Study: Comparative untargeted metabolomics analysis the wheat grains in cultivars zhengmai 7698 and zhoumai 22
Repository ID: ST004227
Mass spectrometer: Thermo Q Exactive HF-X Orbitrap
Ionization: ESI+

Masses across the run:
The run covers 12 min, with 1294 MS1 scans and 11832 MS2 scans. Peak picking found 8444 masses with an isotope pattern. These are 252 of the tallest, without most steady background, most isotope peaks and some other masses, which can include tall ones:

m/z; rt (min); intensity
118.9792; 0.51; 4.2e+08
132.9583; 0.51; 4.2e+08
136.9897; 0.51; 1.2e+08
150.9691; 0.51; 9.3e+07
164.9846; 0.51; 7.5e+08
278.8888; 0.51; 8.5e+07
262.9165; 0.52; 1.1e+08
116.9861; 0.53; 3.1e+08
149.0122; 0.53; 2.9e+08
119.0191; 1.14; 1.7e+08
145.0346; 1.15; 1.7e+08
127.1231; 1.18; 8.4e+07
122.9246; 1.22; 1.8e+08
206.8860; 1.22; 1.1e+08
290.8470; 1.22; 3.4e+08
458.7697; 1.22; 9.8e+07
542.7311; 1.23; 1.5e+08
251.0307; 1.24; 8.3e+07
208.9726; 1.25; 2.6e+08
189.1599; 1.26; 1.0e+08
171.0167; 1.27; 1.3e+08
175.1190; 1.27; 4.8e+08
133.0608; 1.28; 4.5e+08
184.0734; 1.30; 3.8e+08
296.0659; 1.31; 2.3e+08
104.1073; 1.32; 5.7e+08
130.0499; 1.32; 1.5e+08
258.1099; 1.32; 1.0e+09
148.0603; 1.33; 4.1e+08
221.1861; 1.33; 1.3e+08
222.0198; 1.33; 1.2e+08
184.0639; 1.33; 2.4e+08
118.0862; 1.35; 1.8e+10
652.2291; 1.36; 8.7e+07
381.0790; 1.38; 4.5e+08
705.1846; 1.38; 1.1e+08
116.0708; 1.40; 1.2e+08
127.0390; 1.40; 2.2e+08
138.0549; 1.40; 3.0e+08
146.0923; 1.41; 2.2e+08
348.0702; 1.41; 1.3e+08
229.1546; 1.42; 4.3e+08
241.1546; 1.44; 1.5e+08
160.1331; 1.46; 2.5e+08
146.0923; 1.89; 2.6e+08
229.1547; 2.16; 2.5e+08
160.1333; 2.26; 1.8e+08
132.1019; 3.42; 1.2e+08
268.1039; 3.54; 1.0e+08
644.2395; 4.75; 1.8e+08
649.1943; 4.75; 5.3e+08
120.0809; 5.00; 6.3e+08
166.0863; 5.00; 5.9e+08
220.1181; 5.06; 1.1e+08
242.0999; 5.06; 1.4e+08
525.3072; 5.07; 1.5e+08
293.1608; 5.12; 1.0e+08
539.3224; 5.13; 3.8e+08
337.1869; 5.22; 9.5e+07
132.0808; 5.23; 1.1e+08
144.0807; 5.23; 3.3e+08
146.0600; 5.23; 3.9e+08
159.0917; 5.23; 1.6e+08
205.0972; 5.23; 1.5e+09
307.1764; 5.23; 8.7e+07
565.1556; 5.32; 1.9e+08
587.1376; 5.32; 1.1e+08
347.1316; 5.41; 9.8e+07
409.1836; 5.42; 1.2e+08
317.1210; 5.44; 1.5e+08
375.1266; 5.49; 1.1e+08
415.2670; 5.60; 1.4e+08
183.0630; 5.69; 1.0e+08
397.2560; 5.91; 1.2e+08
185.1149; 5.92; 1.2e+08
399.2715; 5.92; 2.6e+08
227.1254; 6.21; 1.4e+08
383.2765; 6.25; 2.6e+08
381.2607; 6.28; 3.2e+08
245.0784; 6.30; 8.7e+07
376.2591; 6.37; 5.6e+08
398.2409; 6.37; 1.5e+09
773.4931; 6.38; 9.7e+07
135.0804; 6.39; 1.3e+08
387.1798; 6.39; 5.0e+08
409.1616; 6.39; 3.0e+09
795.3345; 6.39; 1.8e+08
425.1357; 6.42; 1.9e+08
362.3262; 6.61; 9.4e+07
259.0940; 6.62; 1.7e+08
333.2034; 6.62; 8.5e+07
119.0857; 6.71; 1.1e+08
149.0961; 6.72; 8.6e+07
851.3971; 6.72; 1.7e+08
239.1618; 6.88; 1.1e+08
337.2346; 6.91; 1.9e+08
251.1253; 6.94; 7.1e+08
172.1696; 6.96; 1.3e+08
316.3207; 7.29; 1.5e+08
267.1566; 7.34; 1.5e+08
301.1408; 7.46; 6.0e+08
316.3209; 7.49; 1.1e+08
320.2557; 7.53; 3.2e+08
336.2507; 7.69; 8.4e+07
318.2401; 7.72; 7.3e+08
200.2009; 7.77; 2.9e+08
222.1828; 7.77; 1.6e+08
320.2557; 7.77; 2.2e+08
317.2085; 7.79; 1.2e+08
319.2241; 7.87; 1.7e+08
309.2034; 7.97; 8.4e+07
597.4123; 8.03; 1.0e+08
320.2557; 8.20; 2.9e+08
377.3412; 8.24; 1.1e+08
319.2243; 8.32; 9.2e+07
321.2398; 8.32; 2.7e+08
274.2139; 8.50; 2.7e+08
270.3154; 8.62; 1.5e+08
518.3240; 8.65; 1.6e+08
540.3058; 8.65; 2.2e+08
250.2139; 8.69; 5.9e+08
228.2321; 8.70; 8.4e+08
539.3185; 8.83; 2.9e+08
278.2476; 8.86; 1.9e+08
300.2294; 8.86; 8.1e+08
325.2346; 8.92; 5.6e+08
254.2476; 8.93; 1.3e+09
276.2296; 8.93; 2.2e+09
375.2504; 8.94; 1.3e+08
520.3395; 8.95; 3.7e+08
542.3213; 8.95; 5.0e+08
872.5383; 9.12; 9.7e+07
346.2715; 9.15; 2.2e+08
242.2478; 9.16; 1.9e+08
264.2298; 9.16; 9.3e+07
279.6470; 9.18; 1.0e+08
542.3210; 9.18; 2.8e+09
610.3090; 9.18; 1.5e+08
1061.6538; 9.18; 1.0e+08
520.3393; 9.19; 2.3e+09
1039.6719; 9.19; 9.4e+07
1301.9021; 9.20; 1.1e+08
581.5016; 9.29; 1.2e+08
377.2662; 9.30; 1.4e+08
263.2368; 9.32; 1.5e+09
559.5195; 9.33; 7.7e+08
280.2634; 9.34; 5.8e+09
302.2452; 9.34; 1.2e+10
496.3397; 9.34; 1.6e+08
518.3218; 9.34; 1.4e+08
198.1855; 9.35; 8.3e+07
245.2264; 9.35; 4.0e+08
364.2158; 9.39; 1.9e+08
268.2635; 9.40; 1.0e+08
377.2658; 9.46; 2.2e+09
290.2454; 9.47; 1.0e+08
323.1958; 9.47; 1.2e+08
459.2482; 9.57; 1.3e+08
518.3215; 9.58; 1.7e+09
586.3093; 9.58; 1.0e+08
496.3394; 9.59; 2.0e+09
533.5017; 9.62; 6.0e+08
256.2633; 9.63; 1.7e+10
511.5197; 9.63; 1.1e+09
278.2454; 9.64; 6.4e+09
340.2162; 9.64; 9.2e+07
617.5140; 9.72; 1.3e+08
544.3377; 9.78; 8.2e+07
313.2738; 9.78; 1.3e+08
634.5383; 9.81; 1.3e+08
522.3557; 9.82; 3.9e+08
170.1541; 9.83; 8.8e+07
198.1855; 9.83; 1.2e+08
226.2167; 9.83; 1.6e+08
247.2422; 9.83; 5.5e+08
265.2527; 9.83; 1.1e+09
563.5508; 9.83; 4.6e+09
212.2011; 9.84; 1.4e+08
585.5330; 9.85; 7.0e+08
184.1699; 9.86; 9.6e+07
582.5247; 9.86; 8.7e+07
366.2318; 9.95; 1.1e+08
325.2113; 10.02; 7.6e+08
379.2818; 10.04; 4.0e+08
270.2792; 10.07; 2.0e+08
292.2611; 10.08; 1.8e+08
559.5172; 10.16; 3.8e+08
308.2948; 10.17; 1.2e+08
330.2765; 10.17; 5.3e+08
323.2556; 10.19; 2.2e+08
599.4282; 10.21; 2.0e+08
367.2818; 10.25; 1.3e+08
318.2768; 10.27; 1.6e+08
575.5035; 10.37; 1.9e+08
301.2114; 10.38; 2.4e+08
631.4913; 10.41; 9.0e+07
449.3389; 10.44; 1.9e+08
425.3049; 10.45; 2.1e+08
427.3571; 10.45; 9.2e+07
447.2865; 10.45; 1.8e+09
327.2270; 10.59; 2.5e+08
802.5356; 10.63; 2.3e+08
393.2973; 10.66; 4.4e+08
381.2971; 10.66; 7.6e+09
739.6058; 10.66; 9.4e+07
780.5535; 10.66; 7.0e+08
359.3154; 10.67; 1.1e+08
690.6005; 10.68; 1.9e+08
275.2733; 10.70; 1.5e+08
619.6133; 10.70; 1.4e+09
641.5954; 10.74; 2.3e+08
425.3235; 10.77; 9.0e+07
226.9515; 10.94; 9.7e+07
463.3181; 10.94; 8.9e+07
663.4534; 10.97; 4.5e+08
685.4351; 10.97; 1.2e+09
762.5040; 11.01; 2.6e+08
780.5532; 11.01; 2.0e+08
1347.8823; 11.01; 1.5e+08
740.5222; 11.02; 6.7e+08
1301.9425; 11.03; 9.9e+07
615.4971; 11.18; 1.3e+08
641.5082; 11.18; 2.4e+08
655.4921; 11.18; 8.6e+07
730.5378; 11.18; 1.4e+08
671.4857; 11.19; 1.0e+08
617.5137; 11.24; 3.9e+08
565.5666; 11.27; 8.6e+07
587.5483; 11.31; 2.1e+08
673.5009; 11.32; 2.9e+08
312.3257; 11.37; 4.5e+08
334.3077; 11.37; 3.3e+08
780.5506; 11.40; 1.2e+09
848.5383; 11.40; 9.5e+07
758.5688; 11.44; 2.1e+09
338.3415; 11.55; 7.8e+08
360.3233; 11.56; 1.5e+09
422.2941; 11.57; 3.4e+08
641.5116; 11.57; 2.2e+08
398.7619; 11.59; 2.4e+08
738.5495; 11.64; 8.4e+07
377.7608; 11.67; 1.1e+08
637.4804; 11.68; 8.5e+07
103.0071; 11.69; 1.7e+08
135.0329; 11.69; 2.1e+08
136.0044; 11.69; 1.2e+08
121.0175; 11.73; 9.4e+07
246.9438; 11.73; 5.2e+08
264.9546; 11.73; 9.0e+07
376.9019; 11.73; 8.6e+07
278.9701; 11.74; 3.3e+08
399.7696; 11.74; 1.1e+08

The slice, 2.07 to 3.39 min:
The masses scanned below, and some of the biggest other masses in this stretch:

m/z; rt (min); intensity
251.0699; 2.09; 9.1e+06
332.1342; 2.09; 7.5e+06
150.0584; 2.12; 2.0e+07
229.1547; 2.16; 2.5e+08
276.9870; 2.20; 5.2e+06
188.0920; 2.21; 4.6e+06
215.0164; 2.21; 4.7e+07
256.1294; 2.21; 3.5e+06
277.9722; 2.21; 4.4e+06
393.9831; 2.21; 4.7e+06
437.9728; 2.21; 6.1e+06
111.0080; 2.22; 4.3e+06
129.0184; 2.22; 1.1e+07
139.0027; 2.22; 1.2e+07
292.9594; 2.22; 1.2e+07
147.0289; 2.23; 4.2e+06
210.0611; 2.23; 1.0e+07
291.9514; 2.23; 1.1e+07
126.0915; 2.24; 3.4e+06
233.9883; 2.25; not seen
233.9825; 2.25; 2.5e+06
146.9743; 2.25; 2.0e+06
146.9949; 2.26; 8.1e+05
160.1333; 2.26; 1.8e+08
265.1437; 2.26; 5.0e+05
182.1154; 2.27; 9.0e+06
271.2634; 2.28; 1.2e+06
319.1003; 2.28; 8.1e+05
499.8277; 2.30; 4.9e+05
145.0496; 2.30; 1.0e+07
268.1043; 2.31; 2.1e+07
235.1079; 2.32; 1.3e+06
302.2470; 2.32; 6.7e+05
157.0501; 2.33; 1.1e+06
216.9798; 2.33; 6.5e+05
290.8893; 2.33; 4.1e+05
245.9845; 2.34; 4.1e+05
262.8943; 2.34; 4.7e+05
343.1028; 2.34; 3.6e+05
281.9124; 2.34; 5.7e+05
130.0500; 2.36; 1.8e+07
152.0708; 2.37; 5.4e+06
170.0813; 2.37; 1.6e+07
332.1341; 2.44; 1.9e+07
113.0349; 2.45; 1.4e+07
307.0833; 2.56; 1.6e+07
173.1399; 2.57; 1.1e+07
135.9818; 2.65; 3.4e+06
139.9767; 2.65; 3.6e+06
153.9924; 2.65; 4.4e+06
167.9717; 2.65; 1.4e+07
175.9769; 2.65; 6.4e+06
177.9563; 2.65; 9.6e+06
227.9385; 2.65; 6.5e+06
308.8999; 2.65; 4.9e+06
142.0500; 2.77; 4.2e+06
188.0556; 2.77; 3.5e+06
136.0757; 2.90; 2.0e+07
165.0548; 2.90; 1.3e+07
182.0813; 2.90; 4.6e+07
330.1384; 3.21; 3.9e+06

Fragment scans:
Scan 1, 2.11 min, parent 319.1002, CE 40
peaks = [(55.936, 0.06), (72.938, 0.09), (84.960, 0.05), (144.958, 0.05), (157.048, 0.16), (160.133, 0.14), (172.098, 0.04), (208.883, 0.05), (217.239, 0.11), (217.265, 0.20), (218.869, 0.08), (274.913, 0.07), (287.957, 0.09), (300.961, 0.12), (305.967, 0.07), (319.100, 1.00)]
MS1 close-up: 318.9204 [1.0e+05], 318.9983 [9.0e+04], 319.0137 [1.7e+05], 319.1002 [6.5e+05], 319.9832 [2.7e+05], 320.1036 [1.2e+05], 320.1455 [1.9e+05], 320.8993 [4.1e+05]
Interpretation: Precursor loses C6H10O5 to 157.048.

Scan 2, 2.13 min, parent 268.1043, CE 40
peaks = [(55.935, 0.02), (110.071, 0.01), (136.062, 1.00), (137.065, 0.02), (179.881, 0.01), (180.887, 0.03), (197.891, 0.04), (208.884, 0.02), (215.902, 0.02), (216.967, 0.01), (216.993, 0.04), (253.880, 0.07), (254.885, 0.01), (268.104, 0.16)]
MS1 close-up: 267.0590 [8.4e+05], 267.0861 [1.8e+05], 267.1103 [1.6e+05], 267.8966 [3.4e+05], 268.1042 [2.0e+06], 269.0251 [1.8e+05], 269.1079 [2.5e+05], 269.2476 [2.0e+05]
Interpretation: Tentatively Adenosine, Nc1ncnc2c1ncn2C1OC(CO)C(O)C1O (C10H13N5O4, [M+H]+). This scan alone may not settle the call. Estimated probability 0.54.
Peak formulas, by exact mass:
- 268.104 C10H14N5O4+ precursor
- 136.062 C5H6N5+
Chance of each structure for C10H13N5O4 [M+H]+:
- 54% Adenosine, Nc1ncnc2c1ncn2C1OC(CO)C(O)C1O
- 46% something else

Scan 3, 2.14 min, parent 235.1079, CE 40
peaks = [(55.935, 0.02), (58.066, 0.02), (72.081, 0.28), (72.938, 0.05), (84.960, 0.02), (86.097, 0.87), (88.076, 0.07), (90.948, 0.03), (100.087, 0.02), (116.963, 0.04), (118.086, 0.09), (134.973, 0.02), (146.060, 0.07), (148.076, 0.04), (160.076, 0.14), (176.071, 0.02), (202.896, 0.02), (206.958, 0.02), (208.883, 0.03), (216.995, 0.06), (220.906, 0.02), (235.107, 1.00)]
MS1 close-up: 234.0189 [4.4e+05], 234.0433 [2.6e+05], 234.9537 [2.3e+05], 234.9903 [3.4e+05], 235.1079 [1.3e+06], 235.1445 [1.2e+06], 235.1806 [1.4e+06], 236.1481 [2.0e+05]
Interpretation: Ion formula probably C12H15N2O3+. The spectrum may be mixed.

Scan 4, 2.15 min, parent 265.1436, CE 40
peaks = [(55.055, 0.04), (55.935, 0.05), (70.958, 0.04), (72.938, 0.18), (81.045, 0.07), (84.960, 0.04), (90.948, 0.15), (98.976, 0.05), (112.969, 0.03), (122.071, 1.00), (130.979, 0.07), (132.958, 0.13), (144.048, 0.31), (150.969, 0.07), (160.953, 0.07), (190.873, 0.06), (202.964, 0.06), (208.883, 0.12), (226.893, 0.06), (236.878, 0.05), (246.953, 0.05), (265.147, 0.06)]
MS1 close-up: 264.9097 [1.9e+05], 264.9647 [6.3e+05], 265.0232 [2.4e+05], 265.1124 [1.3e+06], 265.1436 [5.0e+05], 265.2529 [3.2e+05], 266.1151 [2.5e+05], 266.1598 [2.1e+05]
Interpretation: Low-mass fragments fit 122.071 C6H8N3+, 81.045 C4H5N2+. The spectrum may be mixed.

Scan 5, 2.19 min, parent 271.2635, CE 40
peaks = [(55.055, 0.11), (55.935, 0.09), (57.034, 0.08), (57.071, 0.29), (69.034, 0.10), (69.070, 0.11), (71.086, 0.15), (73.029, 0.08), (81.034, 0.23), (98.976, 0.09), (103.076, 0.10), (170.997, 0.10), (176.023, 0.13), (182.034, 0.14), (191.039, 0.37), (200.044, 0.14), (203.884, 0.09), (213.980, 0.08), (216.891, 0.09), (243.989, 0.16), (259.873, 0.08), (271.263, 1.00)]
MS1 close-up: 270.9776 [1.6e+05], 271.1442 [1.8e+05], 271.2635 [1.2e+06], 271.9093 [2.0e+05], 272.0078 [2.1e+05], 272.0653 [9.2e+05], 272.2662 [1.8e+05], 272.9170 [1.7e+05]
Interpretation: Likely formula C17H34O2 ([M+H]+, ion C17H35O2+).

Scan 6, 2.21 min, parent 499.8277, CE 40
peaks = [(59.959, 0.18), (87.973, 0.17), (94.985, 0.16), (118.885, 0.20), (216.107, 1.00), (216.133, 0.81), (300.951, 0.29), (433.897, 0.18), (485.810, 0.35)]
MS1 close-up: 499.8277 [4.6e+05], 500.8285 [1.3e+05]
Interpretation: Reads as inorganic or metal-containing ion. Estimated probability 0.65.

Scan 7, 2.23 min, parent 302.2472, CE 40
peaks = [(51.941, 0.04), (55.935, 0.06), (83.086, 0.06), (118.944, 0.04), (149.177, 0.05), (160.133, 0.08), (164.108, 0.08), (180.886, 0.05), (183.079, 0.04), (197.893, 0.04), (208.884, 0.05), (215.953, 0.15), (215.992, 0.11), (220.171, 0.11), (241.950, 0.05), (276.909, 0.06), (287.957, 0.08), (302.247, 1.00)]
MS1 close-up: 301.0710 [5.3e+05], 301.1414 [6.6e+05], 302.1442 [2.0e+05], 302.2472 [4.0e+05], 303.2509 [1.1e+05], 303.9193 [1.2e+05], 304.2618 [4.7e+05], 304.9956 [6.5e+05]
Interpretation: Ion formula probably C20H32NO+. This scan alone may not settle the call.

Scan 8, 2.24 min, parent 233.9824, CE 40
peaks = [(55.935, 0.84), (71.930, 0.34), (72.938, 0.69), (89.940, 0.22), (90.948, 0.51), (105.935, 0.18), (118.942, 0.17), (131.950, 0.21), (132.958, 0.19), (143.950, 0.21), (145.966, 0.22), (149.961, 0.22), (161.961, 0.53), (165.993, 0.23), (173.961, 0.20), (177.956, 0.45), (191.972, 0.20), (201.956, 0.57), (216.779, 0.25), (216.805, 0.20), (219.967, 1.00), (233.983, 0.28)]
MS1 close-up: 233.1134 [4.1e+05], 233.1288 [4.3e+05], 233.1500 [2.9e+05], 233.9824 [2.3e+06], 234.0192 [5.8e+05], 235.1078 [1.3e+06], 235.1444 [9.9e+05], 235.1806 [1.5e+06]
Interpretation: Reads as inorganic or metal-containing ion. Estimated probability 0.80.

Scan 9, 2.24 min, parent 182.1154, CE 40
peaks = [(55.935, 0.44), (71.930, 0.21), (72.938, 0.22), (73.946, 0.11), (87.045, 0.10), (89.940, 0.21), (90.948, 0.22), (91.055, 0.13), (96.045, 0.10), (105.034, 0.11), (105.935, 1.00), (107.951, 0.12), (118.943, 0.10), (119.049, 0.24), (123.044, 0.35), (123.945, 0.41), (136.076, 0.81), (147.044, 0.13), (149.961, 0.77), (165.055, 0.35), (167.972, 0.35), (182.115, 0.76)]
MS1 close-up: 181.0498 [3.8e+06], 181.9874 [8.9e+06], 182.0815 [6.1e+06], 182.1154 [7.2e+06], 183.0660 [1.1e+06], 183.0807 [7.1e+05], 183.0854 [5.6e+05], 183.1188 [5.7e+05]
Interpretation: The ion is C8H17NNaO2+. This ion alone may not settle the call. Much of the strong signal is not assigned to this ion. The spectrum may be mixed.

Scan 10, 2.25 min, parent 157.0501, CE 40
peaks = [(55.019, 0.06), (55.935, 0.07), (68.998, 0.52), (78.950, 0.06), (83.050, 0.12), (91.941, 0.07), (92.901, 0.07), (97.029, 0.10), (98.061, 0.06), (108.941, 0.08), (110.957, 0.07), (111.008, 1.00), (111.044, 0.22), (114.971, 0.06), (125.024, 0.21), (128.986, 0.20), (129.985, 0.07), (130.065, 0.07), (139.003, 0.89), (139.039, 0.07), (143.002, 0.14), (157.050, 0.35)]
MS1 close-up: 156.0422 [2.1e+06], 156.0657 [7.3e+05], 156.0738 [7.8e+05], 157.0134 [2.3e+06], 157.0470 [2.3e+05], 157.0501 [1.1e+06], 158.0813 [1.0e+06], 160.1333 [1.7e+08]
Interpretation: Likely formula C7H8O4 ([M+H]+, ion C7H9O4+). Estimated probability 0.75. The spectrum may be mixed.
Peak formulas, by exact mass:
- 157.050 C7H9O4+ precursor
- 139.039 C7H7O3+ (loss of H2O)
- 125.024 C6H5O3+ (loss of CH4O)
- 111.044 C6H7O2+ (loss of CH2O2)
- 111.008 C5H3O3+ (loss of C2H6O)
- 97.029 C5H5O2+ (loss of C2H4O2)
- 83.050 C5H7O+ (loss of C2H2O3)
- 68.998 C3HO2+ (loss of C4H8O2)
- 55.019 C3H3O+

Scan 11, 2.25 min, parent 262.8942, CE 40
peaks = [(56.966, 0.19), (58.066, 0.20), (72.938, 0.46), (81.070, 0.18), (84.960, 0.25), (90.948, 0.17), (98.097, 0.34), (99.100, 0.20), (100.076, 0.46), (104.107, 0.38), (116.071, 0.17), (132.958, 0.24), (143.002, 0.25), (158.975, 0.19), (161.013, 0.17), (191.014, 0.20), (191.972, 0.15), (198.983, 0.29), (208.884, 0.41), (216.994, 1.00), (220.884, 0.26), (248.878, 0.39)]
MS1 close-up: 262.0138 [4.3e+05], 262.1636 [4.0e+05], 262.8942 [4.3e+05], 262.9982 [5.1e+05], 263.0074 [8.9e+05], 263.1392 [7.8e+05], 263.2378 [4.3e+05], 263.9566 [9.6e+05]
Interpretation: Low-mass fragments fit 58.066 C3H8N+. The spectrum may be mixed.

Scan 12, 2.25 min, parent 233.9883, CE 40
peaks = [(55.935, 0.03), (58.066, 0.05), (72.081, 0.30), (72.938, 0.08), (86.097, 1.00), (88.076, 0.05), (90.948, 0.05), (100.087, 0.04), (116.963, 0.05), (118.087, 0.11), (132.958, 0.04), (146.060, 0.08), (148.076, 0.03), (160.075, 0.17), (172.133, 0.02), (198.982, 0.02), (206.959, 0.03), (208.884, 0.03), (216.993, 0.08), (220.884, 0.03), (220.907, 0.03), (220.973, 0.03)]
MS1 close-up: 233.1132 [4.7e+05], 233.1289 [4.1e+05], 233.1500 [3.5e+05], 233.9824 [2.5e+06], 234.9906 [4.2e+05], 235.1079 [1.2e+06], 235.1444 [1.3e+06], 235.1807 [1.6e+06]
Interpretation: No annotation.

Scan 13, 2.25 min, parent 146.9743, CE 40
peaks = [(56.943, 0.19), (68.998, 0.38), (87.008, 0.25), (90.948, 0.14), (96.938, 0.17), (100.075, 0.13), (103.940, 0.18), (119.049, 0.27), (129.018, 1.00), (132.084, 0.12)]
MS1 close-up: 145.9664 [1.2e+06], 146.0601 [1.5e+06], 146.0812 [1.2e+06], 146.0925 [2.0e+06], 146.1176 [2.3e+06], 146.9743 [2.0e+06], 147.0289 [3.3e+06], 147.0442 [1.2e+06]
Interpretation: Reads as inorganic or metal-containing ion. This scan alone may not settle the call. Estimated probability 0.78. The spectrum may be mixed.

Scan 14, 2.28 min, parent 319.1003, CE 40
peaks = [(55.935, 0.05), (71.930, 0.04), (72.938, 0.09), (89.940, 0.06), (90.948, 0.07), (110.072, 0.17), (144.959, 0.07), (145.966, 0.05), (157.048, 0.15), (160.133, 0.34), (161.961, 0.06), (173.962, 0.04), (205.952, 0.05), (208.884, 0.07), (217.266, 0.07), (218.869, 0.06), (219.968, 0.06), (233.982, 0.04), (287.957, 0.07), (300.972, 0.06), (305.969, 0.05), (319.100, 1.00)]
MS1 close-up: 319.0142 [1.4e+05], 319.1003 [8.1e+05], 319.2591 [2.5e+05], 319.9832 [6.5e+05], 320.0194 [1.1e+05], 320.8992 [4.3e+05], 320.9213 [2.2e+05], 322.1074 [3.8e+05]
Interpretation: Precursor loses C6H10O5 to 157.048. Low-mass fragments fit 110.072 C5H8N3+.

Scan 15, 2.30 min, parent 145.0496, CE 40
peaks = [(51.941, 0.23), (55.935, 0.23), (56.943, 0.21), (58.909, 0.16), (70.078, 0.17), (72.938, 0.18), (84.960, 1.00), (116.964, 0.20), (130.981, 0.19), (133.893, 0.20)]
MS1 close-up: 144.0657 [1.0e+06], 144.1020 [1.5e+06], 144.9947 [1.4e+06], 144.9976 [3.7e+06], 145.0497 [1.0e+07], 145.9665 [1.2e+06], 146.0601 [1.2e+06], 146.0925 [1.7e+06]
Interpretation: Reads as inorganic or metal-containing ion. Estimated probability 0.80.

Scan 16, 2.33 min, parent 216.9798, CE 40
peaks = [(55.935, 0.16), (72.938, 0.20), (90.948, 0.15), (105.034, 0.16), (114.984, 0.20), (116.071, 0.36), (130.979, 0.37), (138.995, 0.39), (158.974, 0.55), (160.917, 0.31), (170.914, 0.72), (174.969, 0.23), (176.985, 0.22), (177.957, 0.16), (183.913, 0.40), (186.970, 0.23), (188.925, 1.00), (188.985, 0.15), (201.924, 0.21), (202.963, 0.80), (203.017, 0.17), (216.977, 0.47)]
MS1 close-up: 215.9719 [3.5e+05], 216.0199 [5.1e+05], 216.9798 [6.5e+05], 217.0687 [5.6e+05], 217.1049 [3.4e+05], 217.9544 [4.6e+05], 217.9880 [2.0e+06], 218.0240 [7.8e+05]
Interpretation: Reads as inorganic or metal-containing ion. Estimated probability 0.80. The spectrum may be mixed.

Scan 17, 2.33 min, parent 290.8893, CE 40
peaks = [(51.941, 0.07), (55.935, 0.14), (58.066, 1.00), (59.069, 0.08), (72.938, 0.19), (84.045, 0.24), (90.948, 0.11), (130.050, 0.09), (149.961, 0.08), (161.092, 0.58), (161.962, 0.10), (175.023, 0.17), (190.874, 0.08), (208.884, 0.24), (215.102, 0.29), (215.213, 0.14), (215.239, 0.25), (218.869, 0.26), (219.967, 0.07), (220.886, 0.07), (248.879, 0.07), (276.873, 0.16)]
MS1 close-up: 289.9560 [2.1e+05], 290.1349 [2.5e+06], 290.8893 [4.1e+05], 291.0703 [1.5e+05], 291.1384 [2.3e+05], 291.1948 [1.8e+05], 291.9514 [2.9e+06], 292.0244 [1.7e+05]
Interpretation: Low-mass fragments fit 84.045 C4H6NO+, 58.066 C3H8N+. The spectrum may be mixed.

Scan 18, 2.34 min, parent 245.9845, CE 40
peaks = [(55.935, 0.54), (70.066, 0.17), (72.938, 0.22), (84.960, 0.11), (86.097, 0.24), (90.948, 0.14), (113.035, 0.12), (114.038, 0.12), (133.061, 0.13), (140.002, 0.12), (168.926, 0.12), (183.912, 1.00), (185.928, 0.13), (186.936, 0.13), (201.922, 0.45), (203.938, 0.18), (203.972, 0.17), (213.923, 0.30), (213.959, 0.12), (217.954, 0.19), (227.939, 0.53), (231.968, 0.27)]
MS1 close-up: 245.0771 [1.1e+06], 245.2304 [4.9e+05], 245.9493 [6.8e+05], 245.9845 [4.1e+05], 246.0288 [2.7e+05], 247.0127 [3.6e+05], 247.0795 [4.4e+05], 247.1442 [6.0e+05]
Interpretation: Reads as inorganic or metal-containing ion. Estimated probability 0.80. The spectrum may be mixed.

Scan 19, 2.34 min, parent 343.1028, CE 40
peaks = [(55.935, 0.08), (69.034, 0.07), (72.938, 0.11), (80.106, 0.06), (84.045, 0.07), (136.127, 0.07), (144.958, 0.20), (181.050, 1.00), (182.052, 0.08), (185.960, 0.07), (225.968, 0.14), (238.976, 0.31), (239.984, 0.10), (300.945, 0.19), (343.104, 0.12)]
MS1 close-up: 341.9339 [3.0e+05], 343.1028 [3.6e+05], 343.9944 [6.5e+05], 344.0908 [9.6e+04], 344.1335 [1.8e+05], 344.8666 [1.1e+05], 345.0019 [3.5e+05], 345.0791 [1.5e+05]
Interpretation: Precursor loses C6H10O5 to 181.050. Low-mass fragments fit 84.045 C4H6NO+, 69.034 C4H5O+.

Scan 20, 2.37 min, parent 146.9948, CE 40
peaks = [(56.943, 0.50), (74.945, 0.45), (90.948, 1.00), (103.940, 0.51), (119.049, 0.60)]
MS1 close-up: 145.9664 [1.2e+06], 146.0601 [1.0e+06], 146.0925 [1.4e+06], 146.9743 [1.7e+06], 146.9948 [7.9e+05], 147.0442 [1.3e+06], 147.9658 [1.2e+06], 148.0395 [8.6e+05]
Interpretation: Reads as inorganic or metal-containing ion. Estimated probability 0.65. The spectrum may be mixed.

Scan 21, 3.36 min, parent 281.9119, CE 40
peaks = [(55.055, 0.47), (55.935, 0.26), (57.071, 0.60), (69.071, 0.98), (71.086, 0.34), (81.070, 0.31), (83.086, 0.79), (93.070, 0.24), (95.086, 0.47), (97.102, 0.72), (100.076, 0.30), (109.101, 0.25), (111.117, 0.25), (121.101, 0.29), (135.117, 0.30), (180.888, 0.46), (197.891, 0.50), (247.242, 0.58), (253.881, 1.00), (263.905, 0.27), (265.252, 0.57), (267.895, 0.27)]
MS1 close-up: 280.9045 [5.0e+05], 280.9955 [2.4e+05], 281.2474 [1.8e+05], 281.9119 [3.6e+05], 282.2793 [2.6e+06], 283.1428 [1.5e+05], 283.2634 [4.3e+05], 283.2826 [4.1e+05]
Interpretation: Precursor loses C2H4 to 253.881. Low-mass fragments fit 81.070 C6H9+, 71.086 C5H11+, 69.071 C5H9+, 57.071 C4H9+, 55.055 C4H7+. The spectrum may be mixed.

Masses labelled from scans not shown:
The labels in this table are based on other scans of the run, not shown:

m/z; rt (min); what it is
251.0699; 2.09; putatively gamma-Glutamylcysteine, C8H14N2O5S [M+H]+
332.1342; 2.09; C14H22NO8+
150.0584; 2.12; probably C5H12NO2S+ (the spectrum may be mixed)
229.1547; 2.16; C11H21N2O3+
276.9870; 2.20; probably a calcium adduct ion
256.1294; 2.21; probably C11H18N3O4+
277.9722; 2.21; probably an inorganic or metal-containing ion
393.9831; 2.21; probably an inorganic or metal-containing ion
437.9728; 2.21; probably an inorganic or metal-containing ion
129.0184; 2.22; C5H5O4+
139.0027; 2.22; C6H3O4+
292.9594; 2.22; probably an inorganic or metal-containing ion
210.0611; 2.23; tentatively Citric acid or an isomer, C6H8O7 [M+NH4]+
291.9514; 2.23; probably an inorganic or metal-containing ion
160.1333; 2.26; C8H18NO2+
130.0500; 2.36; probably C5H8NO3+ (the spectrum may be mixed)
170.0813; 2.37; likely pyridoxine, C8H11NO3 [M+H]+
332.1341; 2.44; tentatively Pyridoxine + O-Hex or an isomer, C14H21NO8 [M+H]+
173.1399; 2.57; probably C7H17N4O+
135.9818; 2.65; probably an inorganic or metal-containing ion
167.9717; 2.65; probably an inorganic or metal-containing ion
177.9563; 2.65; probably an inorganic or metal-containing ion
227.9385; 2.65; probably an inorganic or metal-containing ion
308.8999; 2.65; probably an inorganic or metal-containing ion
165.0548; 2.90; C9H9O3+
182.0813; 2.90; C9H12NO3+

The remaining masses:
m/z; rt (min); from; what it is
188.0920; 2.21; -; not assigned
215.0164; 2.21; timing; probably [M+Na]+ of the molecule that gives 210.0611 (tentatively Citric acid or an isomer)
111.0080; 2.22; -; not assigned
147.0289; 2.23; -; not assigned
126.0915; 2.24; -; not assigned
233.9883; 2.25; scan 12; not assigned
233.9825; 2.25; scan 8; probably an inorganic or metal-containing ion
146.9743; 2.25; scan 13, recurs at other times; probably an inorganic or metal-containing ion (perhaps background, or a peak's tail)
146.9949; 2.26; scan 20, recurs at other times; probably an inorganic or metal-containing ion (perhaps background, or a peak's tail)
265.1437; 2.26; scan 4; not assigned
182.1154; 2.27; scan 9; probably C8H17NNaO2+ (the spectrum may be mixed)
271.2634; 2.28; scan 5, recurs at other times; probably C17H34O2 [M+H]+ (perhaps background, or a peak's tail)
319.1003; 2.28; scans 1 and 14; not assigned
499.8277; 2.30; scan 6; probably an inorganic or metal-containing ion
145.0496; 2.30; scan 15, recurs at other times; probably an inorganic or metal-containing ion (perhaps background, or a peak's tail)
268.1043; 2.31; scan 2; tentatively Adenosine, C10H13N5O4 [M+H]+
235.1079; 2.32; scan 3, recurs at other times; tentatively C12H15N2O3+ (the spectrum may be mixed) (perhaps background, or a peak's tail)
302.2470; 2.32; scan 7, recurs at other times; tentatively C20H32NO+ (perhaps background, or a peak's tail)
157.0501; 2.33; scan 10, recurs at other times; probably C7H8O4 [M+H]+ (the spectrum may be mixed) (perhaps background, or a peak's tail)
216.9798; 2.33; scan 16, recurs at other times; probably an inorganic or metal-containing ion (perhaps background, or a peak's tail)
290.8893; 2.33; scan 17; not assigned
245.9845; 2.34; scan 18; probably an inorganic or metal-containing ion
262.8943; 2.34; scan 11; not assigned
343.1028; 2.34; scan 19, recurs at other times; not assigned (perhaps background, or a peak's tail)
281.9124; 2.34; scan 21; not assigned
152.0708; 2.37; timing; probably [M+H-H2O]+ of the molecule that gives 170.0813 (likely pyridoxine)
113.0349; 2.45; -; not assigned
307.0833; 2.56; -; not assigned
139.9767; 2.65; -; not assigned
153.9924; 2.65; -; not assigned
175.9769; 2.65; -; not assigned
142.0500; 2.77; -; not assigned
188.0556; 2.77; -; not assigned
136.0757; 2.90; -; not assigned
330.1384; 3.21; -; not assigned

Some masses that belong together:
- At 2.23 min, 2 masses probably come from one molecule, tentatively Citric acid or an isomer (C6H8O7): 210.0611 [M+NH4]+ and 215.0164 [M+Na]+.
- At 2.37 min, 2 masses probably come from one molecule, likely pyridoxine (C8H11NO3): 170.0813 [M+H]+ and 152.0708 [M+H-H2O]+.